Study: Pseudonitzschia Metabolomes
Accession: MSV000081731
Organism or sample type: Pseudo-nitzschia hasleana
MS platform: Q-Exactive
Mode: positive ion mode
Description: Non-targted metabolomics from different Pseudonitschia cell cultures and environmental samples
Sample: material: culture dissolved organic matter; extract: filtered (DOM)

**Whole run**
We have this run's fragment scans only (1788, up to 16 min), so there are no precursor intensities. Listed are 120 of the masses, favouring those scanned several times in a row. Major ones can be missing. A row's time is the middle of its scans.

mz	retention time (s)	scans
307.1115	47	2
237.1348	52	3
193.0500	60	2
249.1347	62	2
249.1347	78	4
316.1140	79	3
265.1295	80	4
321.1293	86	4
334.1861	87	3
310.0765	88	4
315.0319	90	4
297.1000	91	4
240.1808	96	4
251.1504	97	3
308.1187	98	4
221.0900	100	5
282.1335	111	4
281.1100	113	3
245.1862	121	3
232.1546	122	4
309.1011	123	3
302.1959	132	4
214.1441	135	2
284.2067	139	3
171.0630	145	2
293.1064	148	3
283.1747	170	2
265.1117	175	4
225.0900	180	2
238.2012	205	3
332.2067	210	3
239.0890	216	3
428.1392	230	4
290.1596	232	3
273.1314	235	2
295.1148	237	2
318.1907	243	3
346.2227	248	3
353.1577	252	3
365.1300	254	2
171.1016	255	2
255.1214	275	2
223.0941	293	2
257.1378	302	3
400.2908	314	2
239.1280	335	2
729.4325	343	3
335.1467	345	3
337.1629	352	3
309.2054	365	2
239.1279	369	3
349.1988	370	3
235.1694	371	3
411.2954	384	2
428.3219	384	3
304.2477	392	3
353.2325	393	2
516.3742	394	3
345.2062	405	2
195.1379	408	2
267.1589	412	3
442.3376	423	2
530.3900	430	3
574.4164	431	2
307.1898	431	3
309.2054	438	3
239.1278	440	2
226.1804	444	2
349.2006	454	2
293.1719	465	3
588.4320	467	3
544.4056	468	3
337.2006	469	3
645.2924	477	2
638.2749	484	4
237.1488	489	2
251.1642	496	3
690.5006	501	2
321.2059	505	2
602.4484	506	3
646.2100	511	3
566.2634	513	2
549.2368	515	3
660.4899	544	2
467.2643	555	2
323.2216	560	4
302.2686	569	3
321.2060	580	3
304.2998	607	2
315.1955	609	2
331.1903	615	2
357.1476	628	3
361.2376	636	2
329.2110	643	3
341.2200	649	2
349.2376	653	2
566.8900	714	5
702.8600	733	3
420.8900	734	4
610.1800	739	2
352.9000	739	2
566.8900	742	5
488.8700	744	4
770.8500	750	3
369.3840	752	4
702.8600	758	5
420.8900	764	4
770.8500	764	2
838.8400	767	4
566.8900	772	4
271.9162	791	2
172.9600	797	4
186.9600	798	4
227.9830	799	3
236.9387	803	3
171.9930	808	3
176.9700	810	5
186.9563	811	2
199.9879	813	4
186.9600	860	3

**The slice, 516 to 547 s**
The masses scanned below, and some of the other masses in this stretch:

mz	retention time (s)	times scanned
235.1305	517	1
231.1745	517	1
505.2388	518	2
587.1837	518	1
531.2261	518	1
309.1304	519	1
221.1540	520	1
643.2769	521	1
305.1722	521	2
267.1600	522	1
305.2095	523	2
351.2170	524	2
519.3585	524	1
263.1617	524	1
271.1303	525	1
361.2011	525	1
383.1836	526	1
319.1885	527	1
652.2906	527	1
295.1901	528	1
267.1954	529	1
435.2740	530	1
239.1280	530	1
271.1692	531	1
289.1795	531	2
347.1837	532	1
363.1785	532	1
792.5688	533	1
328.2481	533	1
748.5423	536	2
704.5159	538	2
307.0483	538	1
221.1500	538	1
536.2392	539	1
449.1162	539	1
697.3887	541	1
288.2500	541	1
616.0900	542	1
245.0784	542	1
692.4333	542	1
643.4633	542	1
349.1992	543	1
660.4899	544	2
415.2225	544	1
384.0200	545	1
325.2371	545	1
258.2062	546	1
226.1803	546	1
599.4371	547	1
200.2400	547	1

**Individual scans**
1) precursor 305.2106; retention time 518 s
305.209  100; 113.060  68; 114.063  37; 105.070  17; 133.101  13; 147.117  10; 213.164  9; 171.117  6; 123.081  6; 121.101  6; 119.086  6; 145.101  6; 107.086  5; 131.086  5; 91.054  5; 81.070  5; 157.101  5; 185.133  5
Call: Tentative composition C19H29O3+. (p = 0.80).
Annotated peaks: 81.070: C6H9+; 91.054: C7H7+; 105.070: C8H9+; 107.086: C8H11+; 113.060: C6H9O2+; 119.086: C9H11+; 121.101: C9H13+; 123.081: C8H11O+; 131.086: C10H11+; 133.101: C10H13+; 145.101: C11H13+; 147.117: C11H15+; 157.101: C12H13+; 171.117: C13H15+; 185.133: C14H17+; 213.164: C16H21+; 305.209: precursor

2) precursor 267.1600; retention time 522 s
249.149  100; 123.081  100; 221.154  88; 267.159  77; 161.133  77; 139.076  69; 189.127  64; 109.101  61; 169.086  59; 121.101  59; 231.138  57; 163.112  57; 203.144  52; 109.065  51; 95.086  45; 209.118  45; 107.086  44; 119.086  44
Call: Level 3: related to the [M+H-H2O]+ ion of artemisinin, CC1CCC2C(C)C(=O)OC3OC4(C)CCC1C32OO4, with +H2 (+2.0157 Da). Ion formula C15H23O4+. The formula is firmer than the structure.
Annotated peaks: 95.086: C7H11+; 107.086: C8H11+; 109.065: C7H9O+; 109.101: C8H13+; 119.086: C9H11+; 121.101: C9H13+; 123.081: C8H11O+; 161.133: C12H17+; 163.112: C11H15O+; 189.127: C13H17O+; 203.144: C14H19O+; 209.118: C12H17O3+; 221.154: C14H21O2+; 231.138: C15H19O2+; 249.149: C15H21O3+; 267.159: precursor

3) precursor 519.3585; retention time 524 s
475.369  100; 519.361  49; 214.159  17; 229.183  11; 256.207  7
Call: C33H47N2O3+; most likely C33H46N2O3 as [M+H]+. No structure assigned. (p = 0.73).
Annotated peaks: 214.159: C15H20N+; 229.183: C16H23N+•; 256.207: C18H26N+; 475.369: C32H47N2O+; 519.361: precursor

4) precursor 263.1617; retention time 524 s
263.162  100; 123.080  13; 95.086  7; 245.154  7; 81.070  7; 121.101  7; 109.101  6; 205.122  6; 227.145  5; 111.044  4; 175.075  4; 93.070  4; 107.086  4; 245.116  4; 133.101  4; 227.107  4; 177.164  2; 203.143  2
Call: Tentative composition C14H24NaO3+. The call may need more than this one scan. (p = 0.67).
Annotated peaks: 81.070: C6H9+; 93.070: C7H9+; 95.086: C7H11+; 107.086: C8H11+; 109.101: C8H13+; 111.044: C6H7O2+; 121.101: C9H13+; 123.080: C8H11O+; 133.101: C10H13+; 177.164: C13H21+; 203.143: C14H19O+; 263.162: precursor

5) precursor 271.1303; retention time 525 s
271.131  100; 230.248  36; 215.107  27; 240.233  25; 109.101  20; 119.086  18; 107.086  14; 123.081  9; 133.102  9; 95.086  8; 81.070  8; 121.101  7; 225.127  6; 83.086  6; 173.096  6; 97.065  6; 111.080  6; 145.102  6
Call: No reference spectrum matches. No formula scored well. Small ions: 145.102 C11H13+, 133.102 C10H13+, 123.081 C8H11O+, 121.101 C9H13+, 119.086 C9H11+, 111.080 C7H11O+, 109.101 C8H13+, 107.086 C8H11+, 97.065 C6H9O+, 95.086 C7H11+, 83.086 C6H11+, 81.070 C6H9+.

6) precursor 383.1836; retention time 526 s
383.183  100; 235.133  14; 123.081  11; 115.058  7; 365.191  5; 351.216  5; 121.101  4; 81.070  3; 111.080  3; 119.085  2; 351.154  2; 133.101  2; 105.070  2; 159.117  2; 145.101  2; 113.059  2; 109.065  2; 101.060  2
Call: Tentative composition C21H28NaO5+. (p = 0.83).
Annotated peaks: 81.070: C6H9+; 101.060: C5H9O2+; 105.070: C8H9+; 109.065: C7H9O+; 111.080: C7H11O+; 113.059: C6H9O2+; 119.085: C9H11+; 121.101: C9H13+; 123.081: C8H11O+; 133.101: C10H13+; 145.101: C11H13+; 159.117: C12H15+; 235.133: C14H19O3+; 383.183: precursor

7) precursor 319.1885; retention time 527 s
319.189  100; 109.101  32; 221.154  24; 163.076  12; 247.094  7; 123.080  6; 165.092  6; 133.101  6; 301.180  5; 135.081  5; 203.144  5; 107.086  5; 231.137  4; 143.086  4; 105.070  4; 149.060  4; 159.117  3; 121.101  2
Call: Tentative composition C17H28NaO4+. A better scan would help confirm this. (p = 0.88).
Annotated peaks: 105.070: C8H9+; 107.086: C8H11+; 109.101: C8H13+; 121.101: C9H13+; 123.080: C8H11O+; 133.101: C10H13+; 135.081: C9H11O+; 143.086: C11H11+; 149.060: C9H9O2+; 159.117: C12H15+; 163.076: C10H11O2+; 165.092: C10H13O2+; 203.144: C14H19O+; 221.154: C14H21O2+; 231.137: C15H19O2+; 247.094: C12H16NaO4+; 319.189: precursor

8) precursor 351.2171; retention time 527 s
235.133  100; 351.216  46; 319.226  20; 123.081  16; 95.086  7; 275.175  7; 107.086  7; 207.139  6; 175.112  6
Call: Ion formula C20H31O5+; adduct and structure open. (p = 1.00).
Annotated peaks: 95.086: C7H11+; 107.086: C8H11+; 123.081: C8H11O+; 175.112: C12H15O+; 207.139: C13H19O2+; 235.133: C14H19O3+; 351.216: precursor

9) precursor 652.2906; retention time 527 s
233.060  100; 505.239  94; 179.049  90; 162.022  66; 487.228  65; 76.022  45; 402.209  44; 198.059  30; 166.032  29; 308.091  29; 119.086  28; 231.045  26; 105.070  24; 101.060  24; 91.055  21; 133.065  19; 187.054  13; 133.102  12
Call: C31H46N3O10S+; most likely C31H45N3O10S as [M+H]+. No structure assigned. (p = 0.91).
Annotated peaks: 76.022: C2H6NS+; 91.055: C7H7+; 101.060: C5H9O2+; 105.070: C8H9+; 119.086: C9H11+; 133.065: C9H9O+; 133.102: C10H13+; 162.022: C5H8NO3S+; 166.032: C8H8NOS+; 198.059: C9H12NO2S+; 505.239: C26H37N2O6S+

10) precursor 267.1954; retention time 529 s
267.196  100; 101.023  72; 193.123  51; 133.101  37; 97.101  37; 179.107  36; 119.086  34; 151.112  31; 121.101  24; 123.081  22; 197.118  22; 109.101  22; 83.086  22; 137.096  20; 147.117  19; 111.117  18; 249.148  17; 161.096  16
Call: Ion formula C16H27O3+; adduct and structure open. (p = 1.00).
Annotated peaks: 83.086: C6H11+; 97.101: C7H13+; 101.023: C4H5O3+; 109.101: C8H13+; 111.117: C8H15+; 119.086: C9H11+; 121.101: C9H13+; 123.081: C8H11O+; 133.101: C10H13+; 137.096: C9H13O+; 147.117: C11H15+; 151.112: C10H15O+; 179.107: C11H15O2+; 193.123: C12H17O2+; 197.118: C11H17O3+; 267.196: precursor

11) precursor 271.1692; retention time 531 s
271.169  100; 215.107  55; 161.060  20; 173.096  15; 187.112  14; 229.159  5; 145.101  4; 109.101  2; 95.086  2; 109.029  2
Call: Ion formula C18H23O2+; adduct and structure open. (p = 1.00).
Annotated peaks: 95.086: C7H11+; 109.029: C6H5O2+; 109.101: C8H13+; 145.101: C11H13+; 161.060: C10H9O2+; 173.096: C12H13O+; 187.112: C13H15O+; 215.107: C14H15O2+; 229.159: C16H21O+; 271.169: precursor

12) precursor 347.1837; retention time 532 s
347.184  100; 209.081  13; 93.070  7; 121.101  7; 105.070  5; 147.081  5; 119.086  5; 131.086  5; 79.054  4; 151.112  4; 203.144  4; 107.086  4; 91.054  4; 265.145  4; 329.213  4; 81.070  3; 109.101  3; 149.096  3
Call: Ion formula C18H28NaO5+; adduct and structure open. Another ion of the same compound would help confirm this. (p = 0.92).
Annotated peaks: 79.054: C6H7+; 81.070: C6H9+; 91.054: C7H7+; 93.070: C7H9+; 105.070: C8H9+; 107.086: C8H11+; 109.101: C8H13+; 119.086: C9H11+; 121.101: C9H13+; 131.086: C10H11+; 147.081: C10H11O+; 149.096: C10H13O+; 151.112: C10H15O+; 203.144: C14H19O+; 209.081: C11H13O4+; 265.145: C15H21O4+; 347.184: precursor

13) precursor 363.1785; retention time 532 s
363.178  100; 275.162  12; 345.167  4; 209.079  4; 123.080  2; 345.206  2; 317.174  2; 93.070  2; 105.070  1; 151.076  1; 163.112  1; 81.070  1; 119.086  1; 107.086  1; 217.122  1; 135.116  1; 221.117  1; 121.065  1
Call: Tentative composition C18H28NaO6+. (p = 0.86).
Annotated peaks: 81.070: C6H9+; 93.070: C7H9+; 105.070: C8H9+; 107.086: C8H11+; 119.086: C9H11+; 121.065: C8H9O+; 123.080: C8H11O+; 135.116: C10H15+; 151.076: C9H11O2+; 163.112: C11H15O+; 209.079: C9H14NaO4+; 217.122: C14H17O2+; 221.117: C13H17O3+; 275.162: C15H24NaO3+; 317.174: C17H26NaO4+; 345.167: C18H26NaO5+; 363.178: precursor

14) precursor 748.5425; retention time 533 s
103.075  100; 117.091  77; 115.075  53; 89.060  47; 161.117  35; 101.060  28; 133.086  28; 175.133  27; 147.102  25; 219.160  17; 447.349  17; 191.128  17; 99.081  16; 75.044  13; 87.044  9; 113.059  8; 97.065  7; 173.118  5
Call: C36H78NO14+; most likely C36H74O14 as [M+NH4]+. No structure assigned. (p = 0.78).
Annotated peaks: 75.044: C3H7O2+; 87.044: C4H7O2+; 89.060: C4H9O2+; 97.065: C6H9O+; 99.081: C6H11O+; 101.060: C5H9O2+; 103.075: C5H11O2+; 113.059: C6H9O2+; 115.075: C6H11O2+; 117.091: C6H13O2+; 133.086: C6H13O3+; 147.102: C7H15O3+; 161.117: C8H17O3+; 173.118: C9H17O3+; 175.133: C9H19O3+; 191.128: C9H19O4+; 219.160: C11H23O4+

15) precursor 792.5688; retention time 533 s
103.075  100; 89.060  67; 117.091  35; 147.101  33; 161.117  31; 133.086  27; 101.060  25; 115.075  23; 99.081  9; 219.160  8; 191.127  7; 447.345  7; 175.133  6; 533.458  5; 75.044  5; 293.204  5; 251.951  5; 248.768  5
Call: Tentative composition C38H82NO15+. (p = 0.53).
Annotated peaks: 75.044: C3H7O2+; 89.060: C4H9O2+; 99.081: C6H11O+; 101.060: C5H9O2+; 103.075: C5H11O2+; 115.075: C6H11O2+; 117.091: C6H13O2+; 133.086: C6H13O3+; 147.101: C7H15O3+; 161.117: C8H17O3+; 175.133: C9H19O3+; 191.127: C9H19O4+; 219.160: C11H23O4+

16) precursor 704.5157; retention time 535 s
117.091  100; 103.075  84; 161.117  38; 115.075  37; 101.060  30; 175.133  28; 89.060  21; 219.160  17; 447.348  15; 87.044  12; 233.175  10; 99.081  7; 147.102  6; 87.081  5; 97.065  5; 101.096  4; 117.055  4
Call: C34H74NO13+; most likely C34H70O13 as [M+NH4]+. No structure assigned. (p = 0.73).
Annotated peaks: 87.044: C4H7O2+; 87.081: C5H11O+; 89.060: C4H9O2+; 97.065: C6H9O+; 99.081: C6H11O+; 101.060: C5H9O2+; 101.096: C6H13O+; 103.075: C5H11O2+; 115.075: C6H11O2+; 117.055: C5H9O3+; 117.091: C6H13O2+; 147.102: C7H15O3+; 161.117: C8H17O3+; 175.133: C9H19O3+; 219.160: C11H23O4+; 233.175: C12H25O4+

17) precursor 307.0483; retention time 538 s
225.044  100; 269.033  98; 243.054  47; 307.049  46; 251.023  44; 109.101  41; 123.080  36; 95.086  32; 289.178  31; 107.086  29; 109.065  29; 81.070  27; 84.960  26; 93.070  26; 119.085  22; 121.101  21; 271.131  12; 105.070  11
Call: Likely metal adduct ion. A better scan would help confirm this. (p = 0.86)

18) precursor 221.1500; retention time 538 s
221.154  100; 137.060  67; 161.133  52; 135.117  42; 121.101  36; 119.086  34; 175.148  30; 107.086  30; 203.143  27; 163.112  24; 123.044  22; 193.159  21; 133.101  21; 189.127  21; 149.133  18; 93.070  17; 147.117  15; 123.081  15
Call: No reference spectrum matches. No formula scored well.

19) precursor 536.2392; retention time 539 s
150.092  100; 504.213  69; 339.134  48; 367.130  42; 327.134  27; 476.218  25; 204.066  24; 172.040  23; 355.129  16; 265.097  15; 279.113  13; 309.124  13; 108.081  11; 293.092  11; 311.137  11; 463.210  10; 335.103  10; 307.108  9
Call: C29H34N3O7+; most likely C29H33N3O7 as [M+H]+. No structure assigned. (p = 0.97). Likely class: Tetrapyrroles and derivatives.
Annotated peaks: 108.081: C7H10N+; 150.092: C9H12NO+; 172.040: C10H6NO2+; 204.066: C11H10NO3+; 265.097: C16H13N2O2+; 279.113: C17H15N2O2+; 293.092: C17H13N2O3+; 307.108: C18H15N2O3+; 309.124: C18H17N2O3+; 311.137: C15H21NO6+•; 327.134: C18H19N2O4+; 335.103: C19H15N2O4+; 339.134: C19H19N2O4+; 355.129: C19H19N2O5+; 367.130: C20H19N2O5+; 463.210: C26H29N3O5+•; 476.218: C27H30N3O5+; 504.213: C28H30N3O6+

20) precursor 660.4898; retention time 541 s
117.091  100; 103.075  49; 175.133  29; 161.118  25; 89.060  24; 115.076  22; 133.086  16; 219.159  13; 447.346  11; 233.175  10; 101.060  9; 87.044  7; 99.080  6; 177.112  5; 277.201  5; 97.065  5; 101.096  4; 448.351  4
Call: C32H70NO12+; most likely C32H66O12 as [M+NH4]+. No structure assigned. (p = 0.99).
Annotated peaks: 87.044: C4H7O2+; 89.060: C4H9O2+; 97.065: C6H9O+; 99.080: C6H11O+; 101.060: C5H9O2+; 101.096: C6H13O+; 103.075: C5H11O2+; 115.076: C6H11O2+; 117.091: C6H13O2+; 133.086: C6H13O3+; 161.118: C8H17O3+; 175.133: C9H19O3+; 177.112: C8H17O4+; 219.159: C11H23O4+; 233.175: C12H25O4+; 277.201: C14H29O5+
Structure candidates for C32H66O12 [M+NH4]+, most likely first: 8% CC(O)COC(C)COC(C)COC(C)COC(C)COC(C)COC(C)COC(C)COC(C)COC(C)COCCO (in silico); 6% CC(CO)OCC(C)OCC(C)OCC(C)OCC(C)OCC(C)OCC(C)OCC(C)OCC(C)OCC(C)OCCO (in silico); 4% CCOCC(O)COC(C)COC(C)COC(C)COC(C)COC(C)COC(C)COC(C)COC(C)COC(C)CO; 82% something else

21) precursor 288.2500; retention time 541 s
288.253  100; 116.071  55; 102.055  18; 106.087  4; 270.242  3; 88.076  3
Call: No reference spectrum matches. No formula scored well. Small ions: 88.076 C4H10NO+.

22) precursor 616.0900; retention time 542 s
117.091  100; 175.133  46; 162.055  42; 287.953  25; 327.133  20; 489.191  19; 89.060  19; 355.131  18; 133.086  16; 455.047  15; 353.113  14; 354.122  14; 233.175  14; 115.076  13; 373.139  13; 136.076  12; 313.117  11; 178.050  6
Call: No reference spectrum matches. No formula scored well. Small ions: 136.076 C8H10NO+, 133.086 C6H13O3+, 117.091 C6H13O2+, 115.076 C6H11O2+, 89.060 C4H9O2+.

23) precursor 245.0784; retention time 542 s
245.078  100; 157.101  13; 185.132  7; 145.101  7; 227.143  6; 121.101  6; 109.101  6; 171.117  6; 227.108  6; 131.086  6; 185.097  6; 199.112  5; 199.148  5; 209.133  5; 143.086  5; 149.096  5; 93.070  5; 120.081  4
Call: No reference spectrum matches. No formula scored well. Small ions: 145.101 C11H13+, 143.086 C11H11+, 131.086 C10H11+, 121.101 C9H13+, 109.101 C8H13+, 93.070 C7H9+.

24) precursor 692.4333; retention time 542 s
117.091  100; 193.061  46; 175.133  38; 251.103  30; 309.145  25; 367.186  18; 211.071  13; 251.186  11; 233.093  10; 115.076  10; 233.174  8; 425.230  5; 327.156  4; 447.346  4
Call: Tentative composition C33H62N3O12+. (p = 0.61).
Annotated peaks: 115.076: C6H11O2+; 117.091: C6H13O2+; 175.133: C9H19O3+; 193.061: C9H9N2O3+; 211.071: C9H11N2O4+; 233.093: C12H13N2O3+; 233.174: C12H25O4+; 251.103: C12H15N2O4+; 251.186: C12H27O5+; 309.145: C15H21N2O5+; 327.156: C15H23N2O6+; 367.186: C18H27N2O6+; 447.346: C28H47O4+

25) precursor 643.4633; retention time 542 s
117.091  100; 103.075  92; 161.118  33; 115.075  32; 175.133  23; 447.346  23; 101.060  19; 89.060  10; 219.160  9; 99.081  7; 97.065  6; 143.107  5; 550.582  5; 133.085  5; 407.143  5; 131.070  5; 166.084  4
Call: Comes out with scan 20, and together they fit one molecule, C32H66O12, as [M+NH4]+ there and [M+H]+ here. That would make the ion C32H67O12+.
Annotated peaks: 99.081: C6H11O+; 101.060: C5H9O2+; 103.075: C5H11O2+; 115.075: C6H11O2+; 117.091: C6H13O2+; 143.107: C8H15O2+; 161.118: C8H17O3+; 175.133: C9H19O3+; 219.160: C11H23O4+

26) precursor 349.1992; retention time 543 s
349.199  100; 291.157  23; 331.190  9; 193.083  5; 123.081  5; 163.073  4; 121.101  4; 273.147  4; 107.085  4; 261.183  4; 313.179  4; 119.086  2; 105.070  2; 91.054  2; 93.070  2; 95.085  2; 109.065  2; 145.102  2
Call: Tentative composition C18H30NaO5+. (p = 0.65).
Annotated peaks: 91.054: C7H7+; 93.070: C7H9+; 95.085: C7H11+; 105.070: C8H9+; 107.085: C8H11+; 109.065: C7H9O+; 119.086: C9H11+; 121.101: C9H13+; 123.081: C8H11O+; 145.102: C11H13+; 163.073: C8H12NaO2+; 193.083: C9H14NaO3+; 261.183: C15H26NaO2+; 273.147: C15H22NaO3+; 291.157: C15H24NaO4+; 331.190: C18H28NaO4+; 349.199: precursor

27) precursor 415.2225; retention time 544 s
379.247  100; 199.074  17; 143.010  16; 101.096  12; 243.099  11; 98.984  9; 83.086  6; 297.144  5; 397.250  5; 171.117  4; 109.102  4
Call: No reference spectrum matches. No formula scored well. Losses from the precursor: HCl to 379.247. Small ions: 101.096 C6H13O+, 83.086 C6H11+.

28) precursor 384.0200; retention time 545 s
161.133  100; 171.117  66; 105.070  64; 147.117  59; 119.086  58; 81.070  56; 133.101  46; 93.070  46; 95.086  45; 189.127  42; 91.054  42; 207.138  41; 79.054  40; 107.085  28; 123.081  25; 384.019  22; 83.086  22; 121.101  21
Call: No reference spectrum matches. No formula scored well. Small ions: 171.117 C13H15+, 161.133 C12H17+, 147.117 C11H15+, 133.101 C10H13+, 123.081 C8H11O+, 121.101 C9H13+, 119.086 C9H11+, 107.085 C8H11+, 105.070 C8H9+, 95.086 C7H11+, 93.070 C7H9+, 91.054 C7H7+, 83.086 C6H11+, 81.070 C6H9+, 79.054 C6H7+.

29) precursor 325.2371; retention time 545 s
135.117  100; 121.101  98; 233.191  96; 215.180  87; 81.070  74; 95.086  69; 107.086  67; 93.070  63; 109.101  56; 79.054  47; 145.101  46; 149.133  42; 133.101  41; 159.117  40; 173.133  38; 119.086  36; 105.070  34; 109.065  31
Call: Ion formula C19H33O4+; adduct and structure open. (p = 1.00).
Annotated peaks: 79.054: C6H7+; 81.070: C6H9+; 93.070: C7H9+; 95.086: C7H11+; 105.070: C8H9+; 107.086: C8H11+; 109.065: C7H9O+; 109.101: C8H13+; 119.086: C9H11+; 121.101: C9H13+; 133.101: C10H13+; 135.117: C10H15+; 145.101: C11H13+; 149.133: C11H17+; 159.117: C12H15+; 173.133: C13H17+; 215.180: C16H23+; 233.191: C16H25O+

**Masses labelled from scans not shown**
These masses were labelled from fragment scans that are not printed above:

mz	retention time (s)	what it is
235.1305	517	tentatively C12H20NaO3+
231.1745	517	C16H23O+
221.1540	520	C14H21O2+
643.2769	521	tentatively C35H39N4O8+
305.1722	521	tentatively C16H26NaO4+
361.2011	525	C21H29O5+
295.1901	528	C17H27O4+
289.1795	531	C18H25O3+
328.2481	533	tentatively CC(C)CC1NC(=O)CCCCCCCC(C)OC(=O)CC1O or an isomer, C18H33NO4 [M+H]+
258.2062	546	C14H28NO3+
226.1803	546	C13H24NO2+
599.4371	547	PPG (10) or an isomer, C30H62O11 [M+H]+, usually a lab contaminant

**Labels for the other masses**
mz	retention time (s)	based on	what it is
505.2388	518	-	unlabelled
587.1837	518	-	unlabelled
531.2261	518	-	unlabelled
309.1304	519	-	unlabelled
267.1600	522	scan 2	C15H23O4+
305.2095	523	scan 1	tentatively C19H29O3+
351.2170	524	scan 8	C20H31O5+
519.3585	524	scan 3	probably C33H46N2O3 [M+H]+
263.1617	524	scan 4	tentatively C14H24NaO3+
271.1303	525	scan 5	unlabelled
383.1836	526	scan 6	tentatively C21H28NaO5+
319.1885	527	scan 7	tentatively C17H28NaO4+
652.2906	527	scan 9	probably C31H45N3O10S [M+H]+
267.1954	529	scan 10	C16H27O3+
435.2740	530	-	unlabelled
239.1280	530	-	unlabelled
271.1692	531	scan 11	C18H23O2+
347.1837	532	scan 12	probably C18H28NaO5+
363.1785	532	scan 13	tentatively C18H28NaO6+
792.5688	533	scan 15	tentatively C38H82NO15+
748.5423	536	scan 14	probably C36H74O14 [M+NH4]+
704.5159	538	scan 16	probably C34H70O13 [M+NH4]+
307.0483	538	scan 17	probably a metal adduct ion
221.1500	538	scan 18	unlabelled
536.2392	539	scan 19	probably C29H33N3O7 [M+H]+
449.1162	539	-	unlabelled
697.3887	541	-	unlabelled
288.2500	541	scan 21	unlabelled
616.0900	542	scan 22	unlabelled
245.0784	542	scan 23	unlabelled
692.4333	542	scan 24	tentatively C33H62N3O12+
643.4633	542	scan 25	probably C32H66O12 [M+H]+
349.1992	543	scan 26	tentatively C18H30NaO5+
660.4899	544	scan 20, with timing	probably [M+NH4]+ of the molecule that gives 643.4633 (C32H66O12)
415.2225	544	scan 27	unlabelled
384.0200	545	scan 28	unlabelled
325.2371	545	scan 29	C19H33O4+
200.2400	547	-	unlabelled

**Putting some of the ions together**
- At 542 s, 2 masses probably come from one molecule, C32H66O12: 643.4633 [M+H]+ and 660.4899 [M+NH4]+.